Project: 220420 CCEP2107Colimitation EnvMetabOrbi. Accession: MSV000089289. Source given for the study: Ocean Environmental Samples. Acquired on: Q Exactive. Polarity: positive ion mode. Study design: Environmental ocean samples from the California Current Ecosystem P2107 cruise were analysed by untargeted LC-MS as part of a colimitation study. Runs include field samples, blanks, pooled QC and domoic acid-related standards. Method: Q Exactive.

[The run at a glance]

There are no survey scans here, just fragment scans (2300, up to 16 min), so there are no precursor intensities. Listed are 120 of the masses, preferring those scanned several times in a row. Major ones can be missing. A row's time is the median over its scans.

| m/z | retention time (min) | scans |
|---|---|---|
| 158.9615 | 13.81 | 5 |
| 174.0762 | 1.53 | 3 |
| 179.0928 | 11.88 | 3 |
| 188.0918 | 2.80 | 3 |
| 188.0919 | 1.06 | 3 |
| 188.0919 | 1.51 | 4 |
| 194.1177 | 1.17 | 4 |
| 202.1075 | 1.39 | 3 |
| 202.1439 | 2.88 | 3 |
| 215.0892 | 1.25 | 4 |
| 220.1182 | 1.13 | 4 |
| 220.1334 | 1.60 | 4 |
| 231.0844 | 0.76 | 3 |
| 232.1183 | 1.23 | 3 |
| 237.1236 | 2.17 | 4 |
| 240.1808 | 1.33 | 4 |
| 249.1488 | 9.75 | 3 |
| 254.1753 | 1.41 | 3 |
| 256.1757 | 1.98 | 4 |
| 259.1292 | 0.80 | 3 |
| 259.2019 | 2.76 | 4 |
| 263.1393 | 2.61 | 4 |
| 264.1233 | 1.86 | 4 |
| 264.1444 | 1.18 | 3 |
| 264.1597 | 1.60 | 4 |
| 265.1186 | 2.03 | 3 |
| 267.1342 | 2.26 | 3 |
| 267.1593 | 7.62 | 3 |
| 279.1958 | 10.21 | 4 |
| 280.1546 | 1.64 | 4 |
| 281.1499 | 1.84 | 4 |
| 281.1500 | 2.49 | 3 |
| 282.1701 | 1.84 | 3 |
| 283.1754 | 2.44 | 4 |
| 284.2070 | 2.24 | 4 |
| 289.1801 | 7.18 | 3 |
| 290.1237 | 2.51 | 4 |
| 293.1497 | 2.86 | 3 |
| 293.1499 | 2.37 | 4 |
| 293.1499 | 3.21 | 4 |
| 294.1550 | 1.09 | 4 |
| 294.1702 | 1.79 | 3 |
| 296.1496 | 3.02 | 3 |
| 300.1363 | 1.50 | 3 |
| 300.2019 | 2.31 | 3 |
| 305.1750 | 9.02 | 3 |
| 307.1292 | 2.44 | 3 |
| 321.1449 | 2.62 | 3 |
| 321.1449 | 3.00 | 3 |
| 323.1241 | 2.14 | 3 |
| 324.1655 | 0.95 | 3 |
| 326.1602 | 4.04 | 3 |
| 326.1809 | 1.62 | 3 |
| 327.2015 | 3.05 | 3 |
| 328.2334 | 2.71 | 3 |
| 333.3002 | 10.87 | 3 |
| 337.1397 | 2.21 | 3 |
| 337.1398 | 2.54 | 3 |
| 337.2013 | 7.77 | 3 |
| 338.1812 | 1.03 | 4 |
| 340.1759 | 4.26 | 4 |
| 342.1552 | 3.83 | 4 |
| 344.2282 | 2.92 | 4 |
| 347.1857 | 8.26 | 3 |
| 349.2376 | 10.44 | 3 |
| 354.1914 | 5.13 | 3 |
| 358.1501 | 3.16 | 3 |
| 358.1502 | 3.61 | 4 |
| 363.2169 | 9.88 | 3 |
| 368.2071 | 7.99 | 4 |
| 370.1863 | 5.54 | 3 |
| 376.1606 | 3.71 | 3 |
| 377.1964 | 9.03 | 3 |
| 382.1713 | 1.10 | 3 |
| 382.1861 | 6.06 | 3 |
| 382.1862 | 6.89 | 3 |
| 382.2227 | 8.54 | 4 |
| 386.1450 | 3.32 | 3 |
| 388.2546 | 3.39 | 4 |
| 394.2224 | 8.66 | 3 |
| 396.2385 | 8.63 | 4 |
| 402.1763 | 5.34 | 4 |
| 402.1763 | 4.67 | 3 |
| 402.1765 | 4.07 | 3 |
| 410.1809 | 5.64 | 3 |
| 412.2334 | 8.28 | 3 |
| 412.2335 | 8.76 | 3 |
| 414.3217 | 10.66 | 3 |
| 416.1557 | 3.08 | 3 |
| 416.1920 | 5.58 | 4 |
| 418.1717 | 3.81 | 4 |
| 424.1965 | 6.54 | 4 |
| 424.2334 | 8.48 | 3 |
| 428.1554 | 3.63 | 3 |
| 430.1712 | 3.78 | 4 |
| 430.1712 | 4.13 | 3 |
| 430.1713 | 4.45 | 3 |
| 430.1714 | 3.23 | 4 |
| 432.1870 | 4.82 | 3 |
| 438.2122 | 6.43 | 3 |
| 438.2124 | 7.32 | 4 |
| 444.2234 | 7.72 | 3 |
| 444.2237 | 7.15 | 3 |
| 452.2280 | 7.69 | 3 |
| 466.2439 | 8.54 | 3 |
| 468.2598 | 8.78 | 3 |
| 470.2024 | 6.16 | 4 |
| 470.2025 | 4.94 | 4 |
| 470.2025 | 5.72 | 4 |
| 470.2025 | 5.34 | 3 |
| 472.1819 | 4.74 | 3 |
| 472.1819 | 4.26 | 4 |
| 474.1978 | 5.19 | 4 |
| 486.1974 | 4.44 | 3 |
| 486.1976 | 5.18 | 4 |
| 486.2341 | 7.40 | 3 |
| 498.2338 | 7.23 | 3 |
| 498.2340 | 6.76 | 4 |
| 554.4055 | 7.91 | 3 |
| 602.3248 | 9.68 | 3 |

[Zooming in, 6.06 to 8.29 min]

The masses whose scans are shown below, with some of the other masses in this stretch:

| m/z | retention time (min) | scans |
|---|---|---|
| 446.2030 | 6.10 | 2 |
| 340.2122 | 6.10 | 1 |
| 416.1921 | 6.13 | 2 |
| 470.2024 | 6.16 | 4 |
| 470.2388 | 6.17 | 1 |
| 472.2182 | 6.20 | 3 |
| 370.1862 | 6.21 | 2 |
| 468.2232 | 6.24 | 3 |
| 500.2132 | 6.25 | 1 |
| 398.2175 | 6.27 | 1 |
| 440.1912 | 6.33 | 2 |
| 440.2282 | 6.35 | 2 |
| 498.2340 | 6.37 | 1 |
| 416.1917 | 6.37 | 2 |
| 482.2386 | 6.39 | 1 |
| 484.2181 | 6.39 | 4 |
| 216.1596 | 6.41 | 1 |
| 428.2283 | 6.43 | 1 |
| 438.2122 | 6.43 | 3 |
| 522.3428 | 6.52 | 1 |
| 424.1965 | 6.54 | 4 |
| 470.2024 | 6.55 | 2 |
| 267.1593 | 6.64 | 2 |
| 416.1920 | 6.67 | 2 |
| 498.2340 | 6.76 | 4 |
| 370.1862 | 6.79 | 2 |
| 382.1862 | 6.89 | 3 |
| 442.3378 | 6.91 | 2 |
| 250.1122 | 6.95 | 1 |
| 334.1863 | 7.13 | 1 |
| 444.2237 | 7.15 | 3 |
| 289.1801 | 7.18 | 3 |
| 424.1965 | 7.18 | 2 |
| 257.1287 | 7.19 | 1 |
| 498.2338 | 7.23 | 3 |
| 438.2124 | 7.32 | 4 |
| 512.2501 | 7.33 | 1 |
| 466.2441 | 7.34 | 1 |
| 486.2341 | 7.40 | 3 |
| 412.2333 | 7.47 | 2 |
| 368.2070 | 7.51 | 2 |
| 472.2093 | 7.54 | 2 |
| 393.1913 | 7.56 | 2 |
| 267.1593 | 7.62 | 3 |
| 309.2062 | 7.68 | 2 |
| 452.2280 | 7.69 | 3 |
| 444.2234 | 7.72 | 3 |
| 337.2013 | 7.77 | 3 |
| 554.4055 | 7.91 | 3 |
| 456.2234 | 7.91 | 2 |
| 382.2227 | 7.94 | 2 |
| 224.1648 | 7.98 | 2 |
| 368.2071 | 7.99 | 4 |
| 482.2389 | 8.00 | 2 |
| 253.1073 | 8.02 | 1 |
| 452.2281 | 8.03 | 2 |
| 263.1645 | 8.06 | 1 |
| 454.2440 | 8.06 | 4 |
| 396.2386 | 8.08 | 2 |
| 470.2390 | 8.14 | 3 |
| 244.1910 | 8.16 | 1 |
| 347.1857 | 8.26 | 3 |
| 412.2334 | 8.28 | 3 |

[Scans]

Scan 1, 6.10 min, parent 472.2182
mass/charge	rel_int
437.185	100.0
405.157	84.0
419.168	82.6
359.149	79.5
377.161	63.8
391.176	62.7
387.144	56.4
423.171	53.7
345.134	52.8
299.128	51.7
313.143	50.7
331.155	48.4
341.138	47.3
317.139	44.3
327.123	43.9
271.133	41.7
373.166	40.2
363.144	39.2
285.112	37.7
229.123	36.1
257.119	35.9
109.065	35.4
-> Ion formula C22H34NO10+; adduct and structure open.
Assigned peaks:
- 109.065 = C7H9O+
- 229.123 = C15H17O2+
- 313.143 = C19H21O4+
- 327.123 = C19H19O5+
- 331.155 = C19H23O5+
- 341.138 = C20H21O5+
- 345.134 = C19H21O6+
- 359.149 = C20H23O6+
- 363.144 = C19H23O7+
- 373.166 = C21H25O6+
- 377.161 = C20H25O7+
- 387.144 = C21H23O7+
- 391.176 = C21H27O7+

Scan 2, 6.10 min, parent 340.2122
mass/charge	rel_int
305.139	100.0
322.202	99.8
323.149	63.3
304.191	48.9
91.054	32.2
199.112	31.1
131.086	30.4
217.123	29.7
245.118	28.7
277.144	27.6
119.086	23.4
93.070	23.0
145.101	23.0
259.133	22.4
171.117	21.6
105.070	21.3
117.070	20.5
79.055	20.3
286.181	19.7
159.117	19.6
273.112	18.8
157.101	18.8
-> Ion formula C18H30NO5+; adduct and structure open.
Assigned peaks:
- 79.055 = C6H7+
- 91.054 = C7H7+
- 93.070 = C7H9+
- 105.070 = C8H9+
- 117.070 = C9H9+
- 119.086 = C9H11+
- 131.086 = C10H11+
- 145.101 = C11H13+
- 157.101 = C12H13+
- 159.117 = C12H15+
- 171.117 = C13H15+
- 245.118 = C15H17O3+
- 259.133 = C16H19O3+
- 277.144 = C16H21O4+
- 286.181 = C18H24NO2+
- 304.191 = C18H26NO3+
- 322.202 = C18H28NO4+

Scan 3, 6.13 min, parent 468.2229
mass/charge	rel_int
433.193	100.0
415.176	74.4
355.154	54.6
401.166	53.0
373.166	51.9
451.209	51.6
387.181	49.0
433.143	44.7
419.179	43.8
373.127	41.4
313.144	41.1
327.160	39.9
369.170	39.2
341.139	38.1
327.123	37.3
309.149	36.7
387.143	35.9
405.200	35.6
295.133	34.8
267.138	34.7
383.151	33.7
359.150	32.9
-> Ion formula C23H34NO9+; adduct and structure open.

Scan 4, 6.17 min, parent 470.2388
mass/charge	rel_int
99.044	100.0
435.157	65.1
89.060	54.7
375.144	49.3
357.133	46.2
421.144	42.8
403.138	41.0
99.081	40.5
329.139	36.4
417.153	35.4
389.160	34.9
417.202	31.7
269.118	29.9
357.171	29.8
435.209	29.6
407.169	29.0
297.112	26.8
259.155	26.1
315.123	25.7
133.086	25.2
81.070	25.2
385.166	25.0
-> Likely formula C23H32O9 ([M+NH4]+, ion C23H36NO9+).

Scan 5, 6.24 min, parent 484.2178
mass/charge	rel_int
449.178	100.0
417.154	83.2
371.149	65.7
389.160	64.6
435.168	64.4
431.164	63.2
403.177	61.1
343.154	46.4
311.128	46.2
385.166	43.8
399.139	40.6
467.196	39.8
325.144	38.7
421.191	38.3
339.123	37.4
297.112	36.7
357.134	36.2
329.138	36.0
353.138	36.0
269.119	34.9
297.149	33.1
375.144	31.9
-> Likely formula C23H30O10 ([M+NH4]+, ion C23H34NO10+).
Assigned peaks:
- 325.144 = C20H21O4+
- 339.123 = C20H19O5+
- 343.154 = C20H23O5+
- 353.138 = C21H21O5+
- 357.134 = C20H21O6+
- 371.149 = C21H23O6+
- 375.144 = C20H23O7+
- 385.166 = C22H25O6+
- 389.160 = C21H25O7+
- 417.154 = C22H25O8+

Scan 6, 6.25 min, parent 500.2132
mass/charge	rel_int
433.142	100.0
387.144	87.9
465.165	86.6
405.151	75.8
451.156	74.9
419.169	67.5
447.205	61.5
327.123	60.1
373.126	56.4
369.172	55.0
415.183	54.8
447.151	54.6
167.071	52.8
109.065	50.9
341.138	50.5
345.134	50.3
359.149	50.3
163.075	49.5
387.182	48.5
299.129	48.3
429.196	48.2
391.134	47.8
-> Ion formula C23H34NO11+; adduct and structure open.

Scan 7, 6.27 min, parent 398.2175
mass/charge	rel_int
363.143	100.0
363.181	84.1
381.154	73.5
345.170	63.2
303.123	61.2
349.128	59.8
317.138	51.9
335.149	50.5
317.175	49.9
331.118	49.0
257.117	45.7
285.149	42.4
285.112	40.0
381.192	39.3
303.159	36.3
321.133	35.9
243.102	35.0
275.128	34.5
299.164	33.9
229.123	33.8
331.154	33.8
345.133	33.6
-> Likely formula C20H28O7 ([M+NH4]+, ion C20H32NO7+).
Assigned peaks:
- 285.112 = C17H17O4+
- 285.149 = C18H21O3+
- 299.164 = C19H23O3+
- 303.123 = C17H19O5+
- 303.159 = C18H23O4+
- 317.138 = C18H21O5+
- 317.175 = C19H25O4+
- 321.133 = C17H21O6+
- 331.154 = C19H23O5+
- 335.149 = C18H23O6+
- 345.170 = C20H25O5+
- 363.181 = C20H27O6+
- 381.192 = C20H29O7+

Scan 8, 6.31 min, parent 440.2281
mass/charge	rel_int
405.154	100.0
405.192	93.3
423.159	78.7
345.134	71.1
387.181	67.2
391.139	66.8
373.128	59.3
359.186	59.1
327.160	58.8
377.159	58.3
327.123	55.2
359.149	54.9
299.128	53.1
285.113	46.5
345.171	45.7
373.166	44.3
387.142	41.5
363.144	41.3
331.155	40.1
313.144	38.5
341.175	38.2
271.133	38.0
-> Likely formula C22H30O8 ([M+NH4]+, ion C22H34NO8+).
Assigned peaks:
- 313.144 = C19H21O4+
- 327.123 = C19H19O5+
- 327.160 = C20H23O4+
- 331.155 = C19H23O5+
- 341.175 = C21H25O4+
- 345.134 = C19H21O6+
- 345.171 = C20H25O5+
- 359.149 = C20H23O6+
- 359.186 = C21H27O5+
- 363.144 = C19H23O7+
- 373.166 = C21H25O6+
- 377.159 = C20H25O7+
- 387.181 = C22H27O6+
- 405.192 = C22H29O7+

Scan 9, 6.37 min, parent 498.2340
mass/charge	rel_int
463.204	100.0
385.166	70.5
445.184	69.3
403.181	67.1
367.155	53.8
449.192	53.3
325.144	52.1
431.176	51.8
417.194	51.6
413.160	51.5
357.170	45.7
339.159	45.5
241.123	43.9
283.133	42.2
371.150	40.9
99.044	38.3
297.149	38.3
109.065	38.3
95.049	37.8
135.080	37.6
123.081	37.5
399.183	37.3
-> Likely formula C24H32O10 ([M+NH4]+, ion C24H36NO10+).
Assigned peaks:
- 95.049 = C6H7O+
- 99.044 = C5H7O2+
- 109.065 = C7H9O+
- 123.081 = C8H11O+
- 135.080 = C9H11O+
- 241.123 = C16H17O2+
- 339.159 = C21H23O4+
- 357.170 = C21H25O5+
- 367.155 = C22H23O5+
- 371.150 = C21H23O6+
- 385.166 = C22H25O6+
- 413.160 = C23H25O7+

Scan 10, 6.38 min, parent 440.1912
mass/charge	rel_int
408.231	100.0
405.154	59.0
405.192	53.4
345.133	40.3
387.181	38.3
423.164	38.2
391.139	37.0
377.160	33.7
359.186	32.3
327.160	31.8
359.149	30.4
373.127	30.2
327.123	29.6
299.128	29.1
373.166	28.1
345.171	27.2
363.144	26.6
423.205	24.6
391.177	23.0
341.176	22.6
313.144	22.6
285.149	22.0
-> Likely formula C21H26O9 ([M+NH4]+, ion C21H30NO9+).
Assigned peaks:
- 285.149 = C18H21O3+
- 299.128 = C18H19O4+
- 313.144 = C19H21O4+
- 327.123 = C19H19O5+
- 327.160 = C20H23O4+
- 345.133 = C19H21O6+
- 345.171 = C20H25O5+
- 359.149 = C20H23O6+
- 363.144 = C19H23O7+
- 373.127 = C20H21O7+
- 377.160 = C20H25O7+
- 391.139 = C20H23O8+
- 405.154 = C21H25O8+
- 423.164 = C21H27O9+

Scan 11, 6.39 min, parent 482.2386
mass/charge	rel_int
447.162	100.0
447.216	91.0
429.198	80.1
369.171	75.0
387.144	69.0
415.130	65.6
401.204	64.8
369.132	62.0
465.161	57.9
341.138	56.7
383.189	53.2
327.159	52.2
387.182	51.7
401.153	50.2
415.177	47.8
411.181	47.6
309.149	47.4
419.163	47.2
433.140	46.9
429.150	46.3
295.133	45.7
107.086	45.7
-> Ion formula C24H36NO9+; adduct and structure open.

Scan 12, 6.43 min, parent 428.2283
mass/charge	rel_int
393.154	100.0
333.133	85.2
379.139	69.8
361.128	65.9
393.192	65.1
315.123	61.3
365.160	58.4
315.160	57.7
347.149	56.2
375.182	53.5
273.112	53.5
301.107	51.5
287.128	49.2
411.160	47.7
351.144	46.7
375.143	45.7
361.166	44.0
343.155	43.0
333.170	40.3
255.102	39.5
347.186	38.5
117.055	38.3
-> Likely formula C21H30O8 ([M+NH4]+, ion C21H34NO8+).
Assigned peaks:
- 117.055 = C5H9O3+
- 315.123 = C18H19O5+
- 315.160 = C19H23O4+
- 333.133 = C18H21O6+
- 333.170 = C19H25O5+
- 343.155 = C20H23O5+
- 347.149 = C19H23O6+
- 347.186 = C20H27O5+
- 351.144 = C18H23O7+
- 361.166 = C20H25O6+
- 365.160 = C19H25O7+
- 375.182 = C21H27O6+
- 393.192 = C21H29O7+

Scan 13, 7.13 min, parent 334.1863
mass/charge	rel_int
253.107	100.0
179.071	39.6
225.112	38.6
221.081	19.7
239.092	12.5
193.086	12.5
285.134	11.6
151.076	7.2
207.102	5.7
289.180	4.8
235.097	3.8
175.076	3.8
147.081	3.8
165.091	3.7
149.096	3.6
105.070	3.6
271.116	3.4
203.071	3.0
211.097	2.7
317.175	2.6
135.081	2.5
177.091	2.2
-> Likely formula C15H24O7 ([M+NH4]+, ion C15H28NO7+).
Assigned peaks:
- 151.076 = C9H11O2+
- 179.071 = C10H11O3+
- 207.102 = C12H15O3+
- 221.081 = C12H13O4+
- 225.112 = C12H17O4+
- 239.092 = C12H15O5+
- 253.107 = C13H17O5+
- 285.134 = C14H21O6+

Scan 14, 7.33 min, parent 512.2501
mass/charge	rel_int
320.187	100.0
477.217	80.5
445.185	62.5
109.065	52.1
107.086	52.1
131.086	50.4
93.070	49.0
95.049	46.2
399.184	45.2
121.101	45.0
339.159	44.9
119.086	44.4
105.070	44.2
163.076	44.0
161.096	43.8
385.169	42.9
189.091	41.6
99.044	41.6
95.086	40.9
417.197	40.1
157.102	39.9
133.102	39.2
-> Ion formula C25H38NO10+; adduct and structure open.
Assigned peaks:
- 93.070 = C7H9+
- 95.049 = C6H7O+
- 95.086 = C7H11+
- 99.044 = C5H7O2+
- 105.070 = C8H9+
- 107.086 = C8H11+
- 109.065 = C7H9O+
- 119.086 = C9H11+
- 121.101 = C9H13+
- 131.086 = C10H11+
- 133.102 = C10H13+
- 157.102 = C12H13+
- 161.096 = C11H13O+
- 163.076 = C10H11O2+
- 189.091 = C12H13O2+
- 320.187 = C18H26NO4+
- 445.185 = C24H29O8+

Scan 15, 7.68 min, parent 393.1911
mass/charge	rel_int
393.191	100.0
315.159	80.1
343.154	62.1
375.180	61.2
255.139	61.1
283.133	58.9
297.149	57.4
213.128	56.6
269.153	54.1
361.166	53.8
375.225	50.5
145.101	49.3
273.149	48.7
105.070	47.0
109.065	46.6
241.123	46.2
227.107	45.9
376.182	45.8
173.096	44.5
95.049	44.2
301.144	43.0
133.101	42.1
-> Ion formula C21H29O7+; adduct and structure open.
Assigned peaks:
- 95.049 = C6H7O+
- 105.070 = C8H9+
- 109.065 = C7H9O+
- 133.101 = C10H13+
- 145.101 = C11H13+
- 173.096 = C12H13O+
- 213.128 = C15H17O+
- 227.107 = C15H15O2+
- 241.123 = C16H17O2+
- 255.139 = C17H19O2+
- 269.153 = C18H21O2+
- 273.149 = C17H21O3+
- 283.133 = C18H19O3+
- 297.149 = C19H21O3+
- 301.144 = C18H21O4+
- 315.159 = C19H23O4+
- 343.154 = C20H23O5+
- 361.166 = C20H25O6+
- 375.180 = C21H27O6+
- 393.191 = C21H29O7+ precursor

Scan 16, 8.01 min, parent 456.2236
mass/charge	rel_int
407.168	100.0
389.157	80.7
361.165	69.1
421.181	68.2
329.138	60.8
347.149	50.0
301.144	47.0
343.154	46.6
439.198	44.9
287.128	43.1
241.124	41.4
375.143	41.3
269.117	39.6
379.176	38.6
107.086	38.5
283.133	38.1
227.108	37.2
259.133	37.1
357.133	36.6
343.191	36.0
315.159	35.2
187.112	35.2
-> Likely formula C22H30O9 ([M+NH4]+, ion C22H34NO9+).
Assigned peaks:
- 107.086 = C8H11+
- 187.112 = C13H15O+
- 227.108 = C15H15O2+
- 259.133 = C16H19O3+
- 315.159 = C19H23O4+
- 329.138 = C19H21O5+
- 343.154 = C20H23O5+
- 343.191 = C21H27O4+
- 347.149 = C19H23O6+
- 357.133 = C20H21O6+
- 361.165 = C20H25O6+
- 375.143 = C20H23O7+
- 379.176 = C20H27O7+
- 439.198 = C22H31O9+

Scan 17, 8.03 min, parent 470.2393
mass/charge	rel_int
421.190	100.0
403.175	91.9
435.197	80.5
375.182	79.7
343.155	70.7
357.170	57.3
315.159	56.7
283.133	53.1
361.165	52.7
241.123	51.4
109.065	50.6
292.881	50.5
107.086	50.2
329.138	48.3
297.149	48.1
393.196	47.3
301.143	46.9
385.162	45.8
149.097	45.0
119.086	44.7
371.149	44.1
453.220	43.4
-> Likely formula C23H32O9 ([M+NH4]+, ion C23H36NO9+).
Assigned peaks:
- 107.086 = C8H11+
- 109.065 = C7H9O+
- 119.086 = C9H11+
- 149.097 = C10H13O+
- 241.123 = C16H17O2+
- 343.155 = C20H23O5+
- 357.170 = C21H25O5+
- 361.165 = C20H25O6+
- 371.149 = C21H23O6+
- 403.175 = C22H27O7+

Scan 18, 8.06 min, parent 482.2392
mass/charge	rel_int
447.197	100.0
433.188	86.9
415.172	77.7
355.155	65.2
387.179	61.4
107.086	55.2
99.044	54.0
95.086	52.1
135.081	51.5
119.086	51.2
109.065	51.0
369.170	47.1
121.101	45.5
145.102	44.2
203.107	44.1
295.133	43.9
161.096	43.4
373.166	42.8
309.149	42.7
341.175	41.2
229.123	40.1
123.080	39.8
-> Likely formula C24H32O9 ([M+NH4]+, ion C24H36NO9+). A better scan would help confirm this.
Assigned peaks:
- 95.086 = C7H11+
- 99.044 = C5H7O2+
- 107.086 = C8H11+
- 109.065 = C7H9O+
- 119.086 = C9H11+
- 121.101 = C9H13+
- 123.080 = C8H11O+
- 135.081 = C9H11O+
- 145.102 = C11H13+
- 161.096 = C11H13O+
- 203.107 = C13H15O2+
- 229.123 = C15H17O2+
- 341.175 = C21H25O4+
- 355.155 = C21H23O5+
- 369.170 = C22H25O5+
- 373.166 = C21H25O6+
- 433.188 = C23H29O8+

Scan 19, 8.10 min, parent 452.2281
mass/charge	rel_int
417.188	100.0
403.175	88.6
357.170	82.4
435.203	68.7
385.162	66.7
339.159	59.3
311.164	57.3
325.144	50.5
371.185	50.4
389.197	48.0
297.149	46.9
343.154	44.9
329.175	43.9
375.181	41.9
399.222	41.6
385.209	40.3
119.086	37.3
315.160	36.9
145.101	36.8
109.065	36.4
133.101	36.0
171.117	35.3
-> Ion formula C23H34NO8+; adduct and structure open.
Assigned peaks:
- 109.065 = C7H9O+
- 119.086 = C9H11+
- 133.101 = C10H13+
- 145.101 = C11H13+
- 171.117 = C13H15+
- 311.164 = C20H23O3+
- 315.160 = C19H23O4+
- 325.144 = C20H21O4+
- 329.175 = C20H25O4+
- 339.159 = C21H23O4+
- 343.154 = C20H23O5+
- 357.170 = C21H25O5+
- 371.185 = C22H27O5+
- 375.181 = C21H27O6+
- 385.209 = C19H31NO7+•
- 389.197 = C22H29O6+
- 403.175 = C22H27O7+
- 435.203 = C23H31O8+

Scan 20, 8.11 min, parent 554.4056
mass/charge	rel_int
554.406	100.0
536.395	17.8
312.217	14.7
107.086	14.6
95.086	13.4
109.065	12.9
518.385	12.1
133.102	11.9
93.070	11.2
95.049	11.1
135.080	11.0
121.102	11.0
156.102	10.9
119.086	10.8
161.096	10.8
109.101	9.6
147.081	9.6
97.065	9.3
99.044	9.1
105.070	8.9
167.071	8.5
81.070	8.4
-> Ion formula probably C31H56NO7+. A better scan would help confirm this.
Assigned peaks:
- 81.070 = C6H9+
- 93.070 = C7H9+
- 95.049 = C6H7O+
- 95.086 = C7H11+
- 97.065 = C6H9O+
- 99.044 = C5H7O2+
- 105.070 = C8H9+
- 107.086 = C8H11+
- 109.065 = C7H9O+
- 109.101 = C8H13+
- 119.086 = C9H11+
- 121.102 = C9H13+
- 133.102 = C10H13+
- 135.080 = C9H11O+
- 147.081 = C10H11O+
- 156.102 = C8H14NO2+
- 161.096 = C11H13O+
- 167.071 = C9H11O3+
- 312.217 = C17H30NO4+
- 518.385 = C31H52NO5+
- 536.395 = C31H54NO6+
- 554.406 = C31H56NO7+ precursor

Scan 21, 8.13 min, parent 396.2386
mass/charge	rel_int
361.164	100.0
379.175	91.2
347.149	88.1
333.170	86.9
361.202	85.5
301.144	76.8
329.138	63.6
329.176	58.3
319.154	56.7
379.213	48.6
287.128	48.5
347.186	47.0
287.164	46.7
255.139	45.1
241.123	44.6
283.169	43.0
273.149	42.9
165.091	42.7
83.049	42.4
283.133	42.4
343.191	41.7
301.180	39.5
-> Likely formula C21H30O6 ([M+NH4]+, ion C21H34NO6+).
Assigned peaks:
- 83.049 = C5H7O+
- 165.091 = C10H13O2+
- 283.133 = C18H19O3+
- 283.169 = C19H23O2+
- 287.164 = C18H23O3+
- 301.144 = C18H21O4+
- 301.180 = C19H25O3+
- 319.154 = C18H23O5+
- 329.176 = C20H25O4+
- 333.170 = C19H25O5+
- 343.191 = C21H27O4+
- 347.186 = C20H27O5+
- 361.202 = C21H29O5+

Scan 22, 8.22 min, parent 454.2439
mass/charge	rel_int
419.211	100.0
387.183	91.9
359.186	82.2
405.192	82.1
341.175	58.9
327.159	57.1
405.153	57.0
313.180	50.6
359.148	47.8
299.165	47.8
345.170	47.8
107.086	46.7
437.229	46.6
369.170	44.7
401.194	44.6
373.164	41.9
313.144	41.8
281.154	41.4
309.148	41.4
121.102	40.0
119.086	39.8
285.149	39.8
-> Likely formula C23H32O8 ([M+NH4]+, ion C23H36NO8+).
Assigned peaks:
- 107.086 = C8H11+
- 119.086 = C9H11+
- 121.102 = C9H13+
- 309.148 = C20H21O3+
- 313.180 = C20H25O3+
- 327.159 = C20H23O4+
- 341.175 = C21H25O4+
- 345.170 = C20H25O5+
- 359.148 = C20H23O6+
- 359.186 = C21H27O5+
- 369.170 = C22H25O5+
- 373.164 = C21H25O6+
- 405.192 = C22H29O7+

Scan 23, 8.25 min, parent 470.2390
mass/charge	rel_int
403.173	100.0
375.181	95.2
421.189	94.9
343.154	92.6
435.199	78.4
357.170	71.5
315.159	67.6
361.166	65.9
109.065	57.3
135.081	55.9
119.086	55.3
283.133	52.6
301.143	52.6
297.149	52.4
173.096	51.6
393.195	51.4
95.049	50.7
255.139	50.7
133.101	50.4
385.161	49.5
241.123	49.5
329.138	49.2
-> Ion formula C23H36NO9+; adduct and structure open.
Assigned peaks:
- 95.049 = C6H7O+
- 109.065 = C7H9O+
- 119.086 = C9H11+
- 133.101 = C10H13+
- 135.081 = C9H11O+
- 173.096 = C12H13O+
- 241.123 = C16H17O2+
- 343.154 = C20H23O5+
- 357.170 = C21H25O5+
- 361.166 = C20H25O6+
- 375.181 = C21H27O6+

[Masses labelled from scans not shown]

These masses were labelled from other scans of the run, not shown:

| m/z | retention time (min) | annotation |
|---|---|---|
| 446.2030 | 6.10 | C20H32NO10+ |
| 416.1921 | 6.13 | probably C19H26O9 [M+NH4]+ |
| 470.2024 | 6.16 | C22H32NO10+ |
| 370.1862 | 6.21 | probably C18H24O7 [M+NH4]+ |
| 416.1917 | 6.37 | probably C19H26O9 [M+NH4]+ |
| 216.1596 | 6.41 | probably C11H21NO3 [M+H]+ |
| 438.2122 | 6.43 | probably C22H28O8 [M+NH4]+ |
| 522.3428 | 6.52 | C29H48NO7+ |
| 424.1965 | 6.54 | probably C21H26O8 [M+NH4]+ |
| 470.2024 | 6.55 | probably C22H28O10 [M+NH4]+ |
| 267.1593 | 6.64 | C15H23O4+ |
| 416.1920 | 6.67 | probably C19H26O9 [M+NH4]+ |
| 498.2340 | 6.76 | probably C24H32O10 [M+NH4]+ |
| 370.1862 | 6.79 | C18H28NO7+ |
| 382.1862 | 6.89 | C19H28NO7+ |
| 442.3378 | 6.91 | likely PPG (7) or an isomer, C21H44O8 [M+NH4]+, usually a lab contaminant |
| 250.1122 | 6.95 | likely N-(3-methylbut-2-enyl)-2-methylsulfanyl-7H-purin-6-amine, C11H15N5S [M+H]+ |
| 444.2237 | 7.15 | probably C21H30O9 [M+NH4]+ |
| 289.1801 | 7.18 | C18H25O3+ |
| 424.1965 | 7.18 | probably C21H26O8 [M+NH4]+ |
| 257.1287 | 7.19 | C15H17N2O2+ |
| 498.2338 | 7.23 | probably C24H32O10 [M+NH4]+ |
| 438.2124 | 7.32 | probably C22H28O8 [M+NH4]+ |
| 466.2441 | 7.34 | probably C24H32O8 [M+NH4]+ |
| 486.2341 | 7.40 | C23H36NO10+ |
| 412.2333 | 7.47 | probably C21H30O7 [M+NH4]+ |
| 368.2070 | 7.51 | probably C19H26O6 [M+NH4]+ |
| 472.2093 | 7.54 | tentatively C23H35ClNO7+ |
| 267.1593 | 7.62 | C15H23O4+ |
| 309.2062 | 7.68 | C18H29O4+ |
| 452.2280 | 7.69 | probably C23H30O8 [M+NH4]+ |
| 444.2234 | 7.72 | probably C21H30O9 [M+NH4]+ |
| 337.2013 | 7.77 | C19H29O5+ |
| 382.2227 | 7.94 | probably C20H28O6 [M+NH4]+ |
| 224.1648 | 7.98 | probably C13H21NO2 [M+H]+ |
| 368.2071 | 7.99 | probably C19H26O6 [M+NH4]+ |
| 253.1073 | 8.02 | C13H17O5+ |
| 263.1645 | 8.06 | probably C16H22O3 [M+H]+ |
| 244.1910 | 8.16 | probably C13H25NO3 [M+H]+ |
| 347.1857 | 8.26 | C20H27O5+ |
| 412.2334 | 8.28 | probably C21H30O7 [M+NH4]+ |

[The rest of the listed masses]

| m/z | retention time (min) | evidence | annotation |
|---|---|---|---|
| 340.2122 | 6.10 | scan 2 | C18H30NO5+ |
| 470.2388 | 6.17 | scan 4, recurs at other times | probably C23H32O9 [M+NH4]+ (perhaps background, or a peak's tail) |
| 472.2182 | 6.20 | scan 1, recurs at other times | C22H34NO10+ (perhaps background, or a peak's tail) |
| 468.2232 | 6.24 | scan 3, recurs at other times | probably C23H34NO9+ (perhaps background, or a peak's tail) |
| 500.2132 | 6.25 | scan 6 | probably C23H34NO11+ |
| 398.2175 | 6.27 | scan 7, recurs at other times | probably C20H28O7 [M+NH4]+ (perhaps background, or a peak's tail) |
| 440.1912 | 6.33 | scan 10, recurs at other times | probably C21H26O9 [M+NH4]+ (perhaps background, or a peak's tail) |
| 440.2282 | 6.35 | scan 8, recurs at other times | probably C22H30O8 [M+NH4]+ (perhaps background, or a peak's tail) |
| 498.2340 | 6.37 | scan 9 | probably C24H32O10 [M+NH4]+ |
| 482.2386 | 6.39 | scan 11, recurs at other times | probably C24H36NO9+ (perhaps background, or a peak's tail) |
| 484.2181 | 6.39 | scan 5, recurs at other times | probably C23H30O10 [M+NH4]+ (perhaps background, or a peak's tail) |
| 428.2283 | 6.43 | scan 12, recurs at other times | probably C21H30O8 [M+NH4]+ (perhaps background, or a peak's tail) |
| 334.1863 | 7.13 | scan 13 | probably C15H24O7 [M+NH4]+ |
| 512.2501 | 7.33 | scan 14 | C25H38NO10+ |
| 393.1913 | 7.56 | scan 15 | C21H29O7+ |
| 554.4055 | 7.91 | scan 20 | tentatively C31H56NO7+ |
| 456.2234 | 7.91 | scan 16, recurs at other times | probably C22H30O9 [M+NH4]+ (perhaps background, or a peak's tail) |
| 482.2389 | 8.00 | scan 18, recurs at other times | probably C24H32O9 [M+NH4]+ (perhaps background, or a peak's tail) |
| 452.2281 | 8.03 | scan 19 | C23H34NO8+ |
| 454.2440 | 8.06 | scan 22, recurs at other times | probably C23H32O8 [M+NH4]+ (perhaps background, or a peak's tail) |
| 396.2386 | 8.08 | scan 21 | probably C21H30O6 [M+NH4]+ |
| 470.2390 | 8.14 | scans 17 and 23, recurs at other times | probably C23H32O9 [M+NH4]+ (perhaps background, or a peak's tail) |